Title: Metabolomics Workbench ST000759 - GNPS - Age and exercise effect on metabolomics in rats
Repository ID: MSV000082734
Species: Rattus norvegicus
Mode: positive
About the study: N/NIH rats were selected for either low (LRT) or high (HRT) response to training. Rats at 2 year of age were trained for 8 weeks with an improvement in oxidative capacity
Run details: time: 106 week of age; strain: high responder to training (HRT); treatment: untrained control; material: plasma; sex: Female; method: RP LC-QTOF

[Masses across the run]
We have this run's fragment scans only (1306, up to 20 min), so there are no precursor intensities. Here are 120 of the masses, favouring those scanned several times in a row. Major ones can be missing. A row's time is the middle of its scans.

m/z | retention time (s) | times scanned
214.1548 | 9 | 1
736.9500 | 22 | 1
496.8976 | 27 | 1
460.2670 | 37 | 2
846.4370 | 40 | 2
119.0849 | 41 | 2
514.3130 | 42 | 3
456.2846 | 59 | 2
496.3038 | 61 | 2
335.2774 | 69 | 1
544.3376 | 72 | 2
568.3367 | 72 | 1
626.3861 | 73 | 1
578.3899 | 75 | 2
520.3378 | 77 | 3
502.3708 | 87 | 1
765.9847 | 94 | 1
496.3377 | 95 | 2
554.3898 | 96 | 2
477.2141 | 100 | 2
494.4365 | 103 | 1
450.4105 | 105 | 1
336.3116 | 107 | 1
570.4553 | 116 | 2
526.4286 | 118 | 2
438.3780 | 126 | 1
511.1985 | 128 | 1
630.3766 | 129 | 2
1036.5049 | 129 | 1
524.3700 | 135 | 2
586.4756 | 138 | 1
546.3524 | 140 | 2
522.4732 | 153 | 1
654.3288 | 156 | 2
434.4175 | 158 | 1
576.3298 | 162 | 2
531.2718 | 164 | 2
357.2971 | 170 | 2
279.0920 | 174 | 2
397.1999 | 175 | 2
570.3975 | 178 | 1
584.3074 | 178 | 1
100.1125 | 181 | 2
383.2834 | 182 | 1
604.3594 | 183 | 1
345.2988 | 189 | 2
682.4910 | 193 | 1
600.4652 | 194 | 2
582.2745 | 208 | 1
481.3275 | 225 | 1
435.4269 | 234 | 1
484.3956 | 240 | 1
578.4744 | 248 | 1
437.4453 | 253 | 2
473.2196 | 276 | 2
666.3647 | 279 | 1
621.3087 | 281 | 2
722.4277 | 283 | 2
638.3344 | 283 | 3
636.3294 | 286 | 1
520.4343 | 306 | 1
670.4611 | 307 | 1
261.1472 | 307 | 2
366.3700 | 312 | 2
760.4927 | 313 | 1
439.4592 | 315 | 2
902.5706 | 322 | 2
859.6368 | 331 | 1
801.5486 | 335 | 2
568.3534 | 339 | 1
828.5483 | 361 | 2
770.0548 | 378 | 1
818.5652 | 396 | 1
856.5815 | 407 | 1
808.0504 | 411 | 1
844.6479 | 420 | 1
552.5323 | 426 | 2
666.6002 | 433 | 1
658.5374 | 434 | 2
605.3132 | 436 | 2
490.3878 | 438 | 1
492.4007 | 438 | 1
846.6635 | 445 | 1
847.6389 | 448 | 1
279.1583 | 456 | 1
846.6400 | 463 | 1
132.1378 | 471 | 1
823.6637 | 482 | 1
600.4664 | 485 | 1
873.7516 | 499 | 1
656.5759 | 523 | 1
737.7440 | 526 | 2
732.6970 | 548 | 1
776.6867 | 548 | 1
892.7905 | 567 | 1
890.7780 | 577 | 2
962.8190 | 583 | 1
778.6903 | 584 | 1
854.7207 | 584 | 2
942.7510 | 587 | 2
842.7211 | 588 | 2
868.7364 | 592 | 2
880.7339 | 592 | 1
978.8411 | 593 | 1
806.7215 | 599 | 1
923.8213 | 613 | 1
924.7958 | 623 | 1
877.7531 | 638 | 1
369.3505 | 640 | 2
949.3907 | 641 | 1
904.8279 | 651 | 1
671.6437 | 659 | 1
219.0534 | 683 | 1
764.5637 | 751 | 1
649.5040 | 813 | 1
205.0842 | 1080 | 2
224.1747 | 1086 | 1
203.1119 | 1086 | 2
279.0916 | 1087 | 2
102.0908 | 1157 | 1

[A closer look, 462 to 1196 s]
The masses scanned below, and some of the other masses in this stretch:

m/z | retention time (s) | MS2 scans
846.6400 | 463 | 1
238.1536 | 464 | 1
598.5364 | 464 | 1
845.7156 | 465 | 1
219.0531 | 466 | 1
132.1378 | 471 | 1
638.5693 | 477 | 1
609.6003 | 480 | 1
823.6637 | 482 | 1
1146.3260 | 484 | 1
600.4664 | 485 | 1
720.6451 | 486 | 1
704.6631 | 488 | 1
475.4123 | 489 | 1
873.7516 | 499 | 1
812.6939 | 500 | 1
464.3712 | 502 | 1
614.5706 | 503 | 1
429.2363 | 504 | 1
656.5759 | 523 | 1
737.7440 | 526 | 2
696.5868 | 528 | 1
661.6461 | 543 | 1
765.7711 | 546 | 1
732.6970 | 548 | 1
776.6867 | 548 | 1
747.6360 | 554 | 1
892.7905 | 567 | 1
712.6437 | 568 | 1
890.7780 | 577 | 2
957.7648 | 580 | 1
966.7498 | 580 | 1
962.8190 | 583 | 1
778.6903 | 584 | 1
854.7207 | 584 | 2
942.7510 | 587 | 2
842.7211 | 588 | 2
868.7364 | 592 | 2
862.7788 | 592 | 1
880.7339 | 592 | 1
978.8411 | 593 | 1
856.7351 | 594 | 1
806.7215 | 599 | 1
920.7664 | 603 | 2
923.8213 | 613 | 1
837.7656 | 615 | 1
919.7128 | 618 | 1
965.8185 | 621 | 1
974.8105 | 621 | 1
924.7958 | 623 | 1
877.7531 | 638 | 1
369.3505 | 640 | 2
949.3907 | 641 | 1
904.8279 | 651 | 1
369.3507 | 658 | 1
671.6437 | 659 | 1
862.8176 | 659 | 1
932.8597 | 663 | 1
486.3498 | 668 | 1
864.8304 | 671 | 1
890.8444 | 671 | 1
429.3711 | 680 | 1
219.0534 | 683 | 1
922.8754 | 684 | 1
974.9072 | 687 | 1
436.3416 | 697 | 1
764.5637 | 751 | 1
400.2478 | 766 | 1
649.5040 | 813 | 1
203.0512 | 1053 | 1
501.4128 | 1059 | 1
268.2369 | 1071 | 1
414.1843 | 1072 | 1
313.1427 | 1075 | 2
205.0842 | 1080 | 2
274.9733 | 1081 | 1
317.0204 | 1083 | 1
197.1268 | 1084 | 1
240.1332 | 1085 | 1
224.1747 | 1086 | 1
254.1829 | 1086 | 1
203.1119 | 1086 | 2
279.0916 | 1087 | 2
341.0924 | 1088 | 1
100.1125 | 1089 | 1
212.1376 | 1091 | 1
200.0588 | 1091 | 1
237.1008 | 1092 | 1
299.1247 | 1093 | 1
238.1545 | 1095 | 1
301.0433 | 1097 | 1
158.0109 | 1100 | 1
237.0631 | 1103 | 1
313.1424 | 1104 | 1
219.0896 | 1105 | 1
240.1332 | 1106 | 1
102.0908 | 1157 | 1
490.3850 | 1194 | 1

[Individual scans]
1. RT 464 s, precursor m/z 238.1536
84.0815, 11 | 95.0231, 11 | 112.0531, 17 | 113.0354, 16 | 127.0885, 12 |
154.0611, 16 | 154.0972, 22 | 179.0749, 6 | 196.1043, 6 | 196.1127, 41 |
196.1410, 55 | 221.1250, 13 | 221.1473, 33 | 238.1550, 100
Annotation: By mass alone: 154.0972 C7H12N3O+, 154.0611 C6H8N3O2+, 84.0815 C5H10N+. Often a marker: 84.0815 (lysine or pipecolate immonium); isomers are possible.

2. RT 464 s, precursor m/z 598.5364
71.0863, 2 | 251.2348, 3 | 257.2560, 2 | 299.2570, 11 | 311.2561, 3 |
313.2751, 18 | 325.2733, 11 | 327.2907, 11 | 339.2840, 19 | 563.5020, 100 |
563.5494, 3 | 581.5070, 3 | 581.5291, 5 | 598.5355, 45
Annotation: Likely formula C36H68O5 ([M+NH4]+, ion C36H72NO5+). Confidence 1.00. Likely class: Glycerolipids.
Annotated peaks:
m/z 299.2570 C18H35O3+
m/z 313.2751 C19H37O3+
m/z 325.2733 C20H37O3+
m/z 327.2907 C20H39O3+
m/z 563.5020 C36H67O4+ (loss of H2O + NH3)
m/z 598.5355 C36H72NO5+ (precursor)

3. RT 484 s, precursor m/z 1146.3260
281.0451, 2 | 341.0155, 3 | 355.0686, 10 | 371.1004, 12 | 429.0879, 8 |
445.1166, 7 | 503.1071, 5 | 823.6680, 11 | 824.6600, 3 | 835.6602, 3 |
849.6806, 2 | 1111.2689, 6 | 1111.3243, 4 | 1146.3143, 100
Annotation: Likely siloxane background ion. This scan alone may not settle the call. Confidence 0.93.

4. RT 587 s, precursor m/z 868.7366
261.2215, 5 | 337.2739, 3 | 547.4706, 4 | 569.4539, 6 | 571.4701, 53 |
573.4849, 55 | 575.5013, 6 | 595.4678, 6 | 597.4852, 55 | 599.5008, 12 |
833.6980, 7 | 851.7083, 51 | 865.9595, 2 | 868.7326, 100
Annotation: Lipid: TG 52:6 (C55H94O6, [M+NH4]+).
Annotated peaks:
m/z 261.2215 C18H29O+
m/z 337.2739 C21H37O3+
m/z 547.4706 C35H63O4+
m/z 571.4701 C37H63O4+
m/z 575.5013 C37H67O4+
m/z 597.4852 C39H65O4+
m/z 868.7326 C55H98NO6+ (precursor)

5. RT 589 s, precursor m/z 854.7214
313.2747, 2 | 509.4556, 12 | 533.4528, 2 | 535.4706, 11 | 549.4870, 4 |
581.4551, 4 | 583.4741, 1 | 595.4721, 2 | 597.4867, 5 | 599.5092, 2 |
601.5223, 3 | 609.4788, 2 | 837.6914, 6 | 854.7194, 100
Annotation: Lipid: TG 51:6 (C54H92O6, [M+NH4]+).
Annotated peaks:
m/z 313.2747 C19H37O3+
m/z 509.4556 C32H61O4+
m/z 535.4706 C34H63O4+
m/z 549.4870 C35H65O4+
m/z 581.4551 C38H61O4+
m/z 583.4741 C38H63O4+
m/z 595.4721 C39H63O4+
m/z 597.4867 C39H65O4+
m/z 601.5223 C39H69O4+
m/z 609.4788 C39H63NO4+•
m/z 854.7194 C54H96NO6+ (precursor)

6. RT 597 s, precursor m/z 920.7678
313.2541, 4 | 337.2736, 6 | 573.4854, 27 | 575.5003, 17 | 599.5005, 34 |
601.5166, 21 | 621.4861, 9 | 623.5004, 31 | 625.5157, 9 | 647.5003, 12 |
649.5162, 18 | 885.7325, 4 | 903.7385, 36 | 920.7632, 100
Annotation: Level 4: C59H102NO6+.
Annotated peaks:
m/z 313.2541 C22H33O+
m/z 337.2736 C21H37O3+
m/z 573.4854 C37H65O4+
m/z 601.5166 C39H69O4+
m/z 621.4861 C41H65O4+
m/z 885.7325 C59H97O5+ (loss of H2O + NH3)
m/z 920.7632 C59H102NO6+ (precursor)

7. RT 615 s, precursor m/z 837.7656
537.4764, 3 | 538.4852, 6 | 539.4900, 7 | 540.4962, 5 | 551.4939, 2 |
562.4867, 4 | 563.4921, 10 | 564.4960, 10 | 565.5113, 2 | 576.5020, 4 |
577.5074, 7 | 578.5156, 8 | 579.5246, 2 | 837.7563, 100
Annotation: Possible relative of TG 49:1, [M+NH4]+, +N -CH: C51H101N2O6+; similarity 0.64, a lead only.

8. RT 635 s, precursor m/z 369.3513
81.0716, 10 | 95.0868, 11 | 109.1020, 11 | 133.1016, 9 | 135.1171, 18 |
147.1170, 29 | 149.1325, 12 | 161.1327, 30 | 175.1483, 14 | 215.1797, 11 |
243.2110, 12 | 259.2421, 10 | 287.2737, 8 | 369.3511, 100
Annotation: The ion is C27H45+. Confidence 1.00. Likely class: Steroids and steroid derivatives.
Annotated peaks:
m/z 109.1020 C8H13+
m/z 133.1016 C10H13+
m/z 135.1171 C10H15+
m/z 147.1170 C11H15+
m/z 149.1325 C11H17+
m/z 161.1327 C12H17+
m/z 175.1483 C13H19+ (loss of C14H26)
m/z 215.1797 C16H23+ (loss of C11H22)
m/z 243.2110 C18H27+ (loss of C9H18)
m/z 259.2421 C19H31+ (loss of C8H14)
m/z 287.2737 C21H35+ (loss of C6H10)
m/z 369.3511 C27H45+ (precursor)

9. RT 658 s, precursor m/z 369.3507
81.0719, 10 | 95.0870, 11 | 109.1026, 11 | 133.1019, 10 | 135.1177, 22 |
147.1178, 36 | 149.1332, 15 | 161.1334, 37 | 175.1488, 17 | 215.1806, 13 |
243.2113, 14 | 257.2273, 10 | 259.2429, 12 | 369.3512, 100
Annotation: The ion is C27H45+. Confidence 1.00. Likely class: Steroids and steroid derivatives. Possibly formed in the source.
Annotated peaks:
m/z 133.1019 C10H13+
m/z 135.1177 C10H15+
m/z 147.1178 C11H15+
m/z 149.1332 C11H17+
m/z 161.1334 C12H17+
m/z 175.1488 C13H19+ (loss of C14H26)
m/z 215.1806 C16H23+ (loss of C11H22)
m/z 243.2113 C18H27+ (loss of C9H18)
m/z 257.2273 C19H29+ (loss of C8H16)
m/z 259.2429 C19H31+ (loss of C8H14)
m/z 369.3512 C27H45+ (precursor)

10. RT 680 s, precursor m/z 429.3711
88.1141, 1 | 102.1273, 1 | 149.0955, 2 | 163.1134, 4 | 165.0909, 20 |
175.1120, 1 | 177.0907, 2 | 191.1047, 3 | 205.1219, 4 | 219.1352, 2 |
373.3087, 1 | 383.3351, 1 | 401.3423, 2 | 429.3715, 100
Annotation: The ion is C29H49O2+. Confidence 0.99. Likely class: Prenol lipids.
Structure candidates, most likely first:
Cc1c(C)c2c(c(C)c1O)C=CC(C)(CCCC(C)CCCC(C)CCCC(C)C)O2 as [M+H]+ 12%
Tocopherylquinone, CC1=C(C)C(=O)C(CCC(C)(O)CCCC(C)CCCC(C)CCCC(C)C)=C(C)C1=O as [M+H-H2O]+ 9%
Cc1c(C)c2c(c(C)c1O)CCC(C)(CCCC(C)CCCC(C)CCCC(C)(C)O)O2 as [M+H-H2O]+ 4%
13-hydroxy-alpha-tocopherol, Cc1c(C)c2c(c(C)c1O)CCC(C)(CCCC(C)CCCC(C)CCCC(C)CO)O2 as [M+H-H2O]+ 3%
something else 72%
Annotated peaks:
m/z 149.0955 C10H13O+
m/z 165.0909 C10H13O2+
m/z 175.1120 C12H15O+
m/z 177.0907 C11H13O2+
m/z 205.1219 C13H17O2+
m/z 373.3087 C25H41O2+ (loss of C4H8)
m/z 401.3423 C27H45O2+ (loss of C2H4)
m/z 429.3715 C29H49O2+ (precursor)

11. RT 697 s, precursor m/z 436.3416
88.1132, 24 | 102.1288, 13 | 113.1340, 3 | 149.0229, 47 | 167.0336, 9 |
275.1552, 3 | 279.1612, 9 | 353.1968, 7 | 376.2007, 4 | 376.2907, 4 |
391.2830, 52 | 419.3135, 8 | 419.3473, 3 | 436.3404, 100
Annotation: The ion is C26H46NO4+. Confidence 1.00. Likely class: Benzene and substituted derivatives.
Annotated peaks:
m/z 149.0229 C8H5O3+
m/z 167.0336 C8H7O4+
m/z 279.1612 C16H23O4+ (loss of C10H23N)
m/z 391.2830 C24H39O4+ (loss of C2H7N)
m/z 436.3404 C26H46NO4+ (precursor)

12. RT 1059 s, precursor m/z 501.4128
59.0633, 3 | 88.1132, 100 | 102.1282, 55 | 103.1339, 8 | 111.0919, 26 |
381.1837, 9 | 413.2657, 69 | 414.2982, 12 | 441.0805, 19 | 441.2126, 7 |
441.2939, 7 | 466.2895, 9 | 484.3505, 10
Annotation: By mass alone: 111.0919 C6H11N2+, 102.1282 C6H16N+, 88.1132 C5H14N+.

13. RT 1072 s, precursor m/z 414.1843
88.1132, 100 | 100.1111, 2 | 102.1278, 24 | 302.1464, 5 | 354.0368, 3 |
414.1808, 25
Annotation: By mass alone: 102.1278 C6H16N+, 88.1132 C5H14N+.

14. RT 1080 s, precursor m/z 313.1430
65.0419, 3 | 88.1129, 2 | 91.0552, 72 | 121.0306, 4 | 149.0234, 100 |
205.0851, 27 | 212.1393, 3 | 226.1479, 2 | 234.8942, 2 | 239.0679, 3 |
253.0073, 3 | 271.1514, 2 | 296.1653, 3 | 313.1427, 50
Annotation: Likely Benzyl butyl phthalate, CCCCOC(=O)c1ccccc1C(=O)OCc1ccccc1 or a close isomer (C19H20O4, [M+H]+). Confidence 0.80. Likely class: Benzene and substituted derivatives.
Structure candidates for C19H20O4 [M+H]+, most likely first:
Benzyl butyl phthalate, CCCCOC(=O)c1ccccc1C(=O)OCc1ccccc1 44%
something else 56%
Annotated peaks:
m/z 91.0552 C7H7+
m/z 149.0234 C8H5O3+ (loss of C11H16O)
m/z 205.0851 C12H13O3+ (loss of C7H8O)
m/z 313.1427 C19H21O4+ (precursor)

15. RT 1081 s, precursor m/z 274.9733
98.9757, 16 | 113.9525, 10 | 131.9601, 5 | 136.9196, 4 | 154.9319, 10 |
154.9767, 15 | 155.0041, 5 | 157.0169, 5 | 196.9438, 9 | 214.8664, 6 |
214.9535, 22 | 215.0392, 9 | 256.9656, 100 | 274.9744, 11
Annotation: Likely inorganic or metal-containing ion. Confidence 0.80.

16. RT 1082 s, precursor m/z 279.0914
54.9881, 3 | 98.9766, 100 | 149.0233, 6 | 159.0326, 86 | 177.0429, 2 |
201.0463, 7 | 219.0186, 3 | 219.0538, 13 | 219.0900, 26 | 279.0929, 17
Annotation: Likely metal adduct ion. Confidence 0.62.

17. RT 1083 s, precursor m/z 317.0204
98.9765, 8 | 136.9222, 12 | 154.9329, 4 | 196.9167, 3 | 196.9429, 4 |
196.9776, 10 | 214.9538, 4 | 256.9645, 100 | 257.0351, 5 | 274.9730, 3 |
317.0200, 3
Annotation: Likely inorganic or metal-containing ion. Confidence 0.80.

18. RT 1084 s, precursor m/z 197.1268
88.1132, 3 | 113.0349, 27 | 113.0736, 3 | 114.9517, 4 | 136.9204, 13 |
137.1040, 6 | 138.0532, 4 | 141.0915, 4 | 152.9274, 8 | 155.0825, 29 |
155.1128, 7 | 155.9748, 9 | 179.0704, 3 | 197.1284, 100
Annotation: Best ion formula, uncertain: C10H17N2O2+. This scan alone may not settle the call. Confidence 0.75.
Annotated peaks:
m/z 88.1132 C5H14N+ (loss of C5H3NO2)
m/z 113.0349 C4H5N2O2+ (loss of C6H12)
m/z 141.0915 C8H13O2+ (loss of C2H4N2)
m/z 155.0825 C7H11N2O2+ (loss of C3H6)
m/z 197.1284 C10H17N2O2+ (precursor)

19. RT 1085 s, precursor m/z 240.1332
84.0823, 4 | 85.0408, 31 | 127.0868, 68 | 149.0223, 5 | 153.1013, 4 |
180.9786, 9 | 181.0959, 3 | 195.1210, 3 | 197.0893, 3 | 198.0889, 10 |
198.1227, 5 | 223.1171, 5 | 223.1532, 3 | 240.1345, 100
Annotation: Losses from the precursor: C3H6 to 198.0889. By mass alone: 85.0408 C3H5N2O+. Ranked ion formulas (unconfirmed): C11H18N3O3+, score 0.16.

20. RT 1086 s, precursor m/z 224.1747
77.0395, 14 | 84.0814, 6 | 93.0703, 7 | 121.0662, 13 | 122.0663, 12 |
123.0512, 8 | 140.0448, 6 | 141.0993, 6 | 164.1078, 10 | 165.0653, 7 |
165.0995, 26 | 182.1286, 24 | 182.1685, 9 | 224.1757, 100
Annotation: Losses from the precursor: C3H6 to 182.1286. By mass alone: 164.1078 C10H14NO+, 93.0703 C7H9+, 84.0814 C5H10N+. Often a marker: 84.0814 (lysine or pipecolate immonium); isomers are possible.

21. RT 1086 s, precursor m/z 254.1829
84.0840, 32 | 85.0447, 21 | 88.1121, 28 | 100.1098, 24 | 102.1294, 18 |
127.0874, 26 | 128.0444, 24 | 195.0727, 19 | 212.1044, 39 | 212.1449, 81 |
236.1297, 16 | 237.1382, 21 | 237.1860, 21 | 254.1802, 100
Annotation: By mass alone: 88.1121 C5H14N+.

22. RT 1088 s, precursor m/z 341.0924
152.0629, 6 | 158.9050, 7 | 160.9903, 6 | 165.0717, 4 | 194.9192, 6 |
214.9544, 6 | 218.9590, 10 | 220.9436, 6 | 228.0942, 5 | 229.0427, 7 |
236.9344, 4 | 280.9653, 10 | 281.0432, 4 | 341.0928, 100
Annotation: Best ion formula, uncertain: C19H18O4P+.

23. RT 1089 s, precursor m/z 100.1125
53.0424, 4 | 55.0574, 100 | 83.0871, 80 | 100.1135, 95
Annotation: The ion is C6H14N+.

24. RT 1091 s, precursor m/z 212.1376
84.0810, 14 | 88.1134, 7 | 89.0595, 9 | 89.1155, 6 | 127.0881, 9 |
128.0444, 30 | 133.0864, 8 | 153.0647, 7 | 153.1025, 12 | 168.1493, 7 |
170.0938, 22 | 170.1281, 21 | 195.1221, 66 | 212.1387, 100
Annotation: Best ion formula, uncertain: C10H18N3O2+. This spectrum alone may not be enough to confirm it.

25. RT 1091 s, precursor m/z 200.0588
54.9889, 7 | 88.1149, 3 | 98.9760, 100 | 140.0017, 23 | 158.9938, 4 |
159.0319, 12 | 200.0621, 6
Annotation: Reads as calcium adduct ion (CaC7H14NO3+). Confidence 0.58.

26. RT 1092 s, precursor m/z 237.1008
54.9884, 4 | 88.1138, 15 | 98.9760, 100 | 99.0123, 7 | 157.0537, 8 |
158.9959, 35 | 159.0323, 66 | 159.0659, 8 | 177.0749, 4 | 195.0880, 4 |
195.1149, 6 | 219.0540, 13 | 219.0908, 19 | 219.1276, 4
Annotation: Likely metal adduct ion. Confidence 0.64.

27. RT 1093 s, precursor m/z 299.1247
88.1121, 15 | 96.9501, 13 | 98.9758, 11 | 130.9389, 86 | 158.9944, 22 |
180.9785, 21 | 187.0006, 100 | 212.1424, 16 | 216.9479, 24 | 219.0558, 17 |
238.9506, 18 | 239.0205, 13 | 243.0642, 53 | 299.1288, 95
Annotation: Losses from the precursor: C4H8 to 243.0642. By mass alone: 88.1121 C5H14N+.

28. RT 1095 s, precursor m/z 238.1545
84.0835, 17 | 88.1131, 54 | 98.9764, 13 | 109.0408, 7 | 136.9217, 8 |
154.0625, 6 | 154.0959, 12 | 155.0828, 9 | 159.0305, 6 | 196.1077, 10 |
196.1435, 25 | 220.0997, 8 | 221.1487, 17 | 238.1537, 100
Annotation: By mass alone: 88.1131 C5H14N+.

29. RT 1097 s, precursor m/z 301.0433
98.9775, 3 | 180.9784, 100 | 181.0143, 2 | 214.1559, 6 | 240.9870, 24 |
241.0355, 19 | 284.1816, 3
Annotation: Likely inorganic or metal-containing ion. Confidence 0.80.

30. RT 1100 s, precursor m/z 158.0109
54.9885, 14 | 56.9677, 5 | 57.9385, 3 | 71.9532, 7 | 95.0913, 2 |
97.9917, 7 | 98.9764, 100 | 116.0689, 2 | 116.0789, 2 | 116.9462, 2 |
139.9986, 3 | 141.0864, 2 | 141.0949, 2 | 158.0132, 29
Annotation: Likely inorganic or metal-containing ion. Confidence 0.80.

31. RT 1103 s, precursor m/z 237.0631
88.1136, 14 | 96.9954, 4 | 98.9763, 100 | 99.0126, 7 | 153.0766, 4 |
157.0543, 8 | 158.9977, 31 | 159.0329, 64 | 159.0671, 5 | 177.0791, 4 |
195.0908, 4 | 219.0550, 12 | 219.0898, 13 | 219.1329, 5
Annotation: Likely metal adduct ion. Confidence 0.56.

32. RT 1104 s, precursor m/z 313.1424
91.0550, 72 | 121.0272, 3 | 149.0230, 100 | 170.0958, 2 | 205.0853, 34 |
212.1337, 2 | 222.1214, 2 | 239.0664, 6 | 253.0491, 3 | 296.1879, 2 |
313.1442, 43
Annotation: Likely Benzyl butyl phthalate, CCCCOC(=O)c1ccccc1C(=O)OCc1ccccc1 or a close isomer (C19H20O4, [M+H]+). Confidence 0.81. Likely class: Benzene and substituted derivatives.
Structure candidates for C19H20O4 [M+H]+, most likely first:
Benzyl butyl phthalate, CCCCOC(=O)c1ccccc1C(=O)OCc1ccccc1 45%
something else 55%
Annotated peaks:
m/z 91.0550 C7H7+
m/z 149.0230 C8H5O3+ (loss of C11H16O)
m/z 205.0853 C12H13O3+ (loss of C7H8O)
m/z 313.1442 C19H21O4+ (precursor)

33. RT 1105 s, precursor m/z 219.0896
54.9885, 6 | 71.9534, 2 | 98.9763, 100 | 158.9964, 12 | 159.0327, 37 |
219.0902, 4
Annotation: Likely metal adduct ion. Confidence 0.71.

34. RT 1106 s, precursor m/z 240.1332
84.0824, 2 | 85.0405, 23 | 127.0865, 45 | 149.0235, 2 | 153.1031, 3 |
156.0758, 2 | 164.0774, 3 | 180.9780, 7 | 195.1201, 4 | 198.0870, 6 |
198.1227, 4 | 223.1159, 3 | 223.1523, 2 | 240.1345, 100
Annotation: Losses from the precursor: C3H6 to 198.0870. Ranked ion formulas (unconfirmed): C11H18N3O3+, score 0.62. Top candidate: [M+H]+ of C11H17N3O3. If C11H18N3O3+: assigned product ions: 198.0870 C8H12N3O3+, 153.1031 C8H13N2O+, 127.0865 C6H11N2O+, 85.0405 C3H5N2O+.

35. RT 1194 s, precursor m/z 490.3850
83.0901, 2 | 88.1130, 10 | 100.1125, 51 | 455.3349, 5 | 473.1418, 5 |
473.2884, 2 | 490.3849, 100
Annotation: By mass alone: 100.1125 C6H14N+, 88.1130 C5H14N+.

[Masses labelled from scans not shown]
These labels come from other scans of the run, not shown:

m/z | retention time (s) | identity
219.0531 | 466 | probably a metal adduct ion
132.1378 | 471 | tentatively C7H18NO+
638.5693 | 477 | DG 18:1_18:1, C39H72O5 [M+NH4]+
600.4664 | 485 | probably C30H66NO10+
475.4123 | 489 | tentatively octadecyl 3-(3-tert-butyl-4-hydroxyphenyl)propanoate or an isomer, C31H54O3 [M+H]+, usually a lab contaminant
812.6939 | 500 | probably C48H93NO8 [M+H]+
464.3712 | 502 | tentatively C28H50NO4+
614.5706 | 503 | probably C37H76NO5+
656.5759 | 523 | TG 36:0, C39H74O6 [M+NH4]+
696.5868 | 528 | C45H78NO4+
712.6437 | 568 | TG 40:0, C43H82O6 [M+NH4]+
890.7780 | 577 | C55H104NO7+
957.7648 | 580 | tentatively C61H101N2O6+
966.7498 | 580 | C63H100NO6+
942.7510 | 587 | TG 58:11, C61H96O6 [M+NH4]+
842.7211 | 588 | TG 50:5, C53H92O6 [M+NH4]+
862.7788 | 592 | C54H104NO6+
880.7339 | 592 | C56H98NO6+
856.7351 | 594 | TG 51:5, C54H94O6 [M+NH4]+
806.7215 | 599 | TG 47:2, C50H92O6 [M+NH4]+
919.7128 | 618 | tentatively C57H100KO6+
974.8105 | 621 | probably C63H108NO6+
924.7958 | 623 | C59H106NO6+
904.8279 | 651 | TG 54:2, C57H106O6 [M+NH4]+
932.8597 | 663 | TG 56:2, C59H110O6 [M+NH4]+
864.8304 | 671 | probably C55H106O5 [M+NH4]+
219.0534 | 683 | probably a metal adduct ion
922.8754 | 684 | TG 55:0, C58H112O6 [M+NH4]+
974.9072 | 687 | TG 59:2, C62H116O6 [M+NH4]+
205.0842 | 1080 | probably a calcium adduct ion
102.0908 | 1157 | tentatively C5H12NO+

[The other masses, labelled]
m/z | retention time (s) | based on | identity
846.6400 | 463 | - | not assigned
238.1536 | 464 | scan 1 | not assigned
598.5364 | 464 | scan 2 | probably C36H68O5 [M+NH4]+
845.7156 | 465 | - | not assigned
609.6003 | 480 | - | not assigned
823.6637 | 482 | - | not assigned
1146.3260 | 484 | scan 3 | probably a siloxane background ion
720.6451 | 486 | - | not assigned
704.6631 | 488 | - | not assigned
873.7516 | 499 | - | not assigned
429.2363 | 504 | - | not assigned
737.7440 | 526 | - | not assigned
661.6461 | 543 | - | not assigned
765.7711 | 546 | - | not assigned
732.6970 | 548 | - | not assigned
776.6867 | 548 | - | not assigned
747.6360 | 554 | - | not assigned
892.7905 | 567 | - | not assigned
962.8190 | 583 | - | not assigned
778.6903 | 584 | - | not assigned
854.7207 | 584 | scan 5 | TG 51:6, C54H92O6 [M+NH4]+
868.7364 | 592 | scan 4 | TG 52:6, C55H94O6 [M+NH4]+
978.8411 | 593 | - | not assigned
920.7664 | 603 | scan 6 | C59H102NO6+
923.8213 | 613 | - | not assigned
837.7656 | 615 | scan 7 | not assigned
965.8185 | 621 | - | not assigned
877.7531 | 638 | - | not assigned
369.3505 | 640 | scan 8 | C27H45+
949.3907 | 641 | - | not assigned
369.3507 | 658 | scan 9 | C27H45+
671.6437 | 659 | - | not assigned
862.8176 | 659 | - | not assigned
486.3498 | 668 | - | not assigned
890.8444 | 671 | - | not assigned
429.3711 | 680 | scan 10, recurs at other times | C29H49O2+ (perhaps background, or a peak's tail)
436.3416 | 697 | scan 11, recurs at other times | C26H46NO4+ (perhaps background, or a peak's tail)
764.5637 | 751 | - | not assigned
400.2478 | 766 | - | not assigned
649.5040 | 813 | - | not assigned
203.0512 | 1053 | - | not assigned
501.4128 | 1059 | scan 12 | not assigned
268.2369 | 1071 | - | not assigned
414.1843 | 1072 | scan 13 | not assigned
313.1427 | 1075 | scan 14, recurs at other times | likely Benzyl butyl phthalate or an isomer, C19H20O4 [M+H]+, usually a lab contaminant (perhaps background, or a peak's tail)
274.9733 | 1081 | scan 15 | probably an inorganic or metal-containing ion
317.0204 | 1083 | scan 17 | probably an inorganic or metal-containing ion
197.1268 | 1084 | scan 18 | tentatively C10H17N2O2+
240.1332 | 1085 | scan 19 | not assigned
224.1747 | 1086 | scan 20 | not assigned
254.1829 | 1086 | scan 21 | not assigned
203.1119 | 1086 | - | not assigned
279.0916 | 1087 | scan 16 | probably a metal adduct ion
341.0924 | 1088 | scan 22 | tentatively C19H18O4P+
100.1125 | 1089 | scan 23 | probably C6H14N+
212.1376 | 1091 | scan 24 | tentatively C10H18N3O2+
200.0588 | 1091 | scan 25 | probably a calcium adduct ion
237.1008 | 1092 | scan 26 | probably a metal adduct ion
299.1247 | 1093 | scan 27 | not assigned
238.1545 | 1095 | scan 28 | not assigned
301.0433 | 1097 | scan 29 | probably an inorganic or metal-containing ion
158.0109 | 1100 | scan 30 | probably an inorganic or metal-containing ion
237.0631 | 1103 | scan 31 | probably a metal adduct ion
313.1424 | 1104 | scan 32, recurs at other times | likely Benzyl butyl phthalate or an isomer, C19H20O4 [M+H]+, usually a lab contaminant (perhaps background, or a peak's tail)
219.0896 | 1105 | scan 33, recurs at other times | probably a metal adduct ion (perhaps background, or a peak's tail)
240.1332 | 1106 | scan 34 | not assigned
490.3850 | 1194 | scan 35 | not assigned